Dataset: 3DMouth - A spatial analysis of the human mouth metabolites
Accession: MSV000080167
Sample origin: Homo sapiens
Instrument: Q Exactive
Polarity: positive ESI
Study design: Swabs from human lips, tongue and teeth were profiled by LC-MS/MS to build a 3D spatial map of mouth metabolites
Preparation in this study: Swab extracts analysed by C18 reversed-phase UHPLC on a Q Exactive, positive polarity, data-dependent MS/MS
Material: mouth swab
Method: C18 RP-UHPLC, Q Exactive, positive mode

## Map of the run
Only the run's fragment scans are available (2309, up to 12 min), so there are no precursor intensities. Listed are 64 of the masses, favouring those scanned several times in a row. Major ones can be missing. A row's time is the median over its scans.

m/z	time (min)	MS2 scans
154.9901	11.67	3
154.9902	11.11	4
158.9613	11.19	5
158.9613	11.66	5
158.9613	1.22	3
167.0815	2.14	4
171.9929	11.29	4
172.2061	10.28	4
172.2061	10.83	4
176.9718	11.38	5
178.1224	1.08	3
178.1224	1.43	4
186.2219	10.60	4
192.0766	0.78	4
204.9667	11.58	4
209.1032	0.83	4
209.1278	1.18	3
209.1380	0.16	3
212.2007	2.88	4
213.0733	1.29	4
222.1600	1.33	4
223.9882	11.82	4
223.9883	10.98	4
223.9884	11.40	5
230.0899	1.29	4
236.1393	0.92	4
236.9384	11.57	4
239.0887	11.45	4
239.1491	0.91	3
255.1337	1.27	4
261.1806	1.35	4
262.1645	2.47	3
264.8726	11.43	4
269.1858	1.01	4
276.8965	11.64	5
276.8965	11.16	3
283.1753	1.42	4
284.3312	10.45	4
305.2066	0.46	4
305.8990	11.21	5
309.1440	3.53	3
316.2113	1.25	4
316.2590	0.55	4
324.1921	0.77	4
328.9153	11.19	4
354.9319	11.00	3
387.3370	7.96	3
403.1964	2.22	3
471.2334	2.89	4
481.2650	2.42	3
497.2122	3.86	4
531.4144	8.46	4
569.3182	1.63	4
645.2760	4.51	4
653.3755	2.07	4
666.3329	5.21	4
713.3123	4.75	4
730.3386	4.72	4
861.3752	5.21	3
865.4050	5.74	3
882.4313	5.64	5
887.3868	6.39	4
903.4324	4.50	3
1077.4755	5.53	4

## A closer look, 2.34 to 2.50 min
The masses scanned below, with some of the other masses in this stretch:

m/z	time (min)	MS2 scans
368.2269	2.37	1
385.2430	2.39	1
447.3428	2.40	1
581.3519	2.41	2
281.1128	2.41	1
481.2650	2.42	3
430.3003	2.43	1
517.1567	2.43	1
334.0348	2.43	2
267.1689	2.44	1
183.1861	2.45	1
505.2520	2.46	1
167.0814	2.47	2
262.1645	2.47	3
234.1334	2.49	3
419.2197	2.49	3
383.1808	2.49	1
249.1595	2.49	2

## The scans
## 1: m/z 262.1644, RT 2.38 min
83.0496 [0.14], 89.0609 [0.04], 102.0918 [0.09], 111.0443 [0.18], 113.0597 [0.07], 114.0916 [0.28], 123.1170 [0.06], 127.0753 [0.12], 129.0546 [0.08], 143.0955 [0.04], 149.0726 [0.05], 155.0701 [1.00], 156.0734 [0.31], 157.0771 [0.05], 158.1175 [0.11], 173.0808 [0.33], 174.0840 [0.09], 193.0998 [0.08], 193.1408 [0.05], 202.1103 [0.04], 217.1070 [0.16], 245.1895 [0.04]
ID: C12H24NO5+; most likely C12H23NO5 as [M+H]+. No structure assigned. Confidence 0.85.
Peak formulas, by exact mass:
  m/z 83.0496 C5H7O+
  m/z 89.0609 C4H9O2+
  m/z 102.0918 C5H12NO+
  m/z 111.0443 C6H7O2+
  m/z 113.0597 C6H9O2+
  m/z 114.0916 C6H12NO+
  m/z 123.1170 C9H15+
  m/z 127.0753 C7H11O2+
  m/z 129.0546 C6H9O3+
  m/z 158.1175 C8H16NO2+
  m/z 202.1103 C9H16NO4+
  m/z 217.1070 C10H17O5+

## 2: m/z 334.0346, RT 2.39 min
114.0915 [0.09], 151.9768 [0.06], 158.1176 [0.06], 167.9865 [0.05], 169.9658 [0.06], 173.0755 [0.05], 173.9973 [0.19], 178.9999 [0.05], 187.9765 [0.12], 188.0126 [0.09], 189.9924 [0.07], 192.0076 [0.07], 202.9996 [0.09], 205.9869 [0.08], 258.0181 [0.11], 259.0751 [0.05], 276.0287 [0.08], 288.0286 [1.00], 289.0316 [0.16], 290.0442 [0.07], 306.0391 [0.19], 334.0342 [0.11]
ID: Probably not a sample metabolite as such: iron adduct ion, FeC11H18O8+. Confidence 0.80.

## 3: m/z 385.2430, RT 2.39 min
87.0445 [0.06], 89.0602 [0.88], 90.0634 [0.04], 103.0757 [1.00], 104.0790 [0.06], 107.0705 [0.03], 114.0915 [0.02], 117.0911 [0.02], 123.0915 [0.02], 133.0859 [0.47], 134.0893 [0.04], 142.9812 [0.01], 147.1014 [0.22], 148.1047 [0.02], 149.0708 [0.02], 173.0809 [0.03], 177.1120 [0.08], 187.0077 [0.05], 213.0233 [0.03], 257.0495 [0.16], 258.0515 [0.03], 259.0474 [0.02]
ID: [M+H]+ of C17H36O9; best candidate, uncertain: COCCOCCOCCOCCOCCOCCOCCOCCO. Confidence 0.53. Class: Organooxygen compounds.
Ranked candidates for C17H36O9 [M+H]+:
  0.53 COCCOCCOCCOCCOCCOCCOCCOCCO
  0.47 something else
Peak formulas, by exact mass:
  m/z 87.0445 C4H7O2+
  m/z 89.0602 C4H9O2+
  m/z 103.0757 C5H11O2+
  m/z 133.0859 C6H13O3+
  m/z 147.1014 C7H15O3+
  m/z 177.1120 C8H17O4+

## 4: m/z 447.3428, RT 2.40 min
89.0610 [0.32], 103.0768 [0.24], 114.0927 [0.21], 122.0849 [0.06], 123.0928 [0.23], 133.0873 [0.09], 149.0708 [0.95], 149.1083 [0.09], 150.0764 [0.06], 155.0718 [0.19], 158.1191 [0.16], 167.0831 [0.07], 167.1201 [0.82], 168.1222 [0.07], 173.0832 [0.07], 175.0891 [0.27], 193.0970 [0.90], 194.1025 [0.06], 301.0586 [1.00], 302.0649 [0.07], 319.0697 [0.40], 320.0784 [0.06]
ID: Fragments with one fitting formula: 167.1201 C9H15N2O+, 123.0928 C7H11N2+, 89.0610 C4H9O2+. Often a marker: 89.0610 (polyethylene glycol unit); isomers are possible. Formula: undetermined. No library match.

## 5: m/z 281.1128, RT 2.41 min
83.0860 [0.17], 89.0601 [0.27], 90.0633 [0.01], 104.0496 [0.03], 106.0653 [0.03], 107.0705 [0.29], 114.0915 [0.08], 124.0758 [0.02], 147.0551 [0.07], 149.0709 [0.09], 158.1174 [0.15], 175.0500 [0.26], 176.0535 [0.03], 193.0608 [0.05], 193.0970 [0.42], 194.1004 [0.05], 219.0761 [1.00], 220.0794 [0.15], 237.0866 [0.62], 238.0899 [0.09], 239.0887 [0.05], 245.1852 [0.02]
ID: Fragments with one fitting formula: 89.0601 C4H9O2+, 83.0860 C6H11+. Often a marker: 89.0601 (polyethylene glycol unit); isomers are possible. Tentative formulas, best first: C13H17N2O5+ 0.37. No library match.

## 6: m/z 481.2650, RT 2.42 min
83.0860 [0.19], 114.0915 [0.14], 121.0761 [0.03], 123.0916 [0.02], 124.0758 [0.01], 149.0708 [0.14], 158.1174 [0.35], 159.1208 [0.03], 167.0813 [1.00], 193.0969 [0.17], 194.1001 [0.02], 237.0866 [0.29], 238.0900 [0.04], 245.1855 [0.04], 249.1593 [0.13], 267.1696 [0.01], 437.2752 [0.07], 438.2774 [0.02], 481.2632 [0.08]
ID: Ion formula C20H42NaO11+; adduct and structure open. This ion alone may not settle the call. Much of the strong signal is not assigned to this ion.

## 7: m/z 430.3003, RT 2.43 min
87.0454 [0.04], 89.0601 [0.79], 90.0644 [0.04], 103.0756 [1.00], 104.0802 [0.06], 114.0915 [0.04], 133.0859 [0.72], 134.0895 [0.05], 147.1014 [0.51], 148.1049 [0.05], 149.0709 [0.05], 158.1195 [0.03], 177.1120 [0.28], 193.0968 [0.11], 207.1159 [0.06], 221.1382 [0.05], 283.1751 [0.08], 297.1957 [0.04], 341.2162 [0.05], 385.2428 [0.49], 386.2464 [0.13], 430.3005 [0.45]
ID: Losses from the precursor: C2H7N to 385.2428. Fragments with one fitting formula: 89.0601 C4H9O2+. Often a marker: 89.0601 (polyethylene glycol unit); isomers are possible. Formula: undetermined. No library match.

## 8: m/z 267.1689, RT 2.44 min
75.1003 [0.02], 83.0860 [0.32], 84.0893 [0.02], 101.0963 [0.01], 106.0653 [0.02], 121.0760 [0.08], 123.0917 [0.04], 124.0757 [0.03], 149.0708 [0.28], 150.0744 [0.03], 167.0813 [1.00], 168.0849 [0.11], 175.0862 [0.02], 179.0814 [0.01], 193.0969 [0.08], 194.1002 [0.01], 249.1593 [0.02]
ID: Best ion formula, uncertain: C14H23N2O3+. Confidence 0.86.
Peak formulas, by exact mass:
  m/z 83.0860 C6H11+
  m/z 121.0760 C7H9N2+
  m/z 123.0917 C7H11N2+
  m/z 149.0708 C8H9N2O+
  m/z 167.0813 C8H11N2O2+
  m/z 193.0969 C10H13N2O2+

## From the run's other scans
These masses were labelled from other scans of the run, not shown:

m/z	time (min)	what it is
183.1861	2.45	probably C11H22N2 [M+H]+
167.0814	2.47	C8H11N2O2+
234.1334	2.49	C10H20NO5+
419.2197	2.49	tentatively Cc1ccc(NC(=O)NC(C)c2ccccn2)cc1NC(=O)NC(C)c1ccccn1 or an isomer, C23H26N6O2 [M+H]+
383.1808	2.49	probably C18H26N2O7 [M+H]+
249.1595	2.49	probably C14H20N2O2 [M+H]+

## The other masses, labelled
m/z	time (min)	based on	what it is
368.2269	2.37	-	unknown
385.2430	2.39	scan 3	tentatively COCCOCCOCCOCCOCCOCCOCCOCCO, C17H36O9 [M+H]+, usually a lab contaminant
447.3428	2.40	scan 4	unknown
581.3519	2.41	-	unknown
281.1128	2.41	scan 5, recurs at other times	unknown (perhaps background, or a peak's tail)
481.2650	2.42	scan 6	probably C20H42NaO11+ (the spectrum may be mixed)
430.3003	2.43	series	probably a PEG-type polymer or detergent, in a series 44.026 Da apart in neutral mass
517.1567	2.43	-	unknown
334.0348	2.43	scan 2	probably an iron adduct ion
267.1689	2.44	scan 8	tentatively C14H23N2O3+
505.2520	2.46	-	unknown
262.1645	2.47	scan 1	probably C12H23NO5 [M+H]+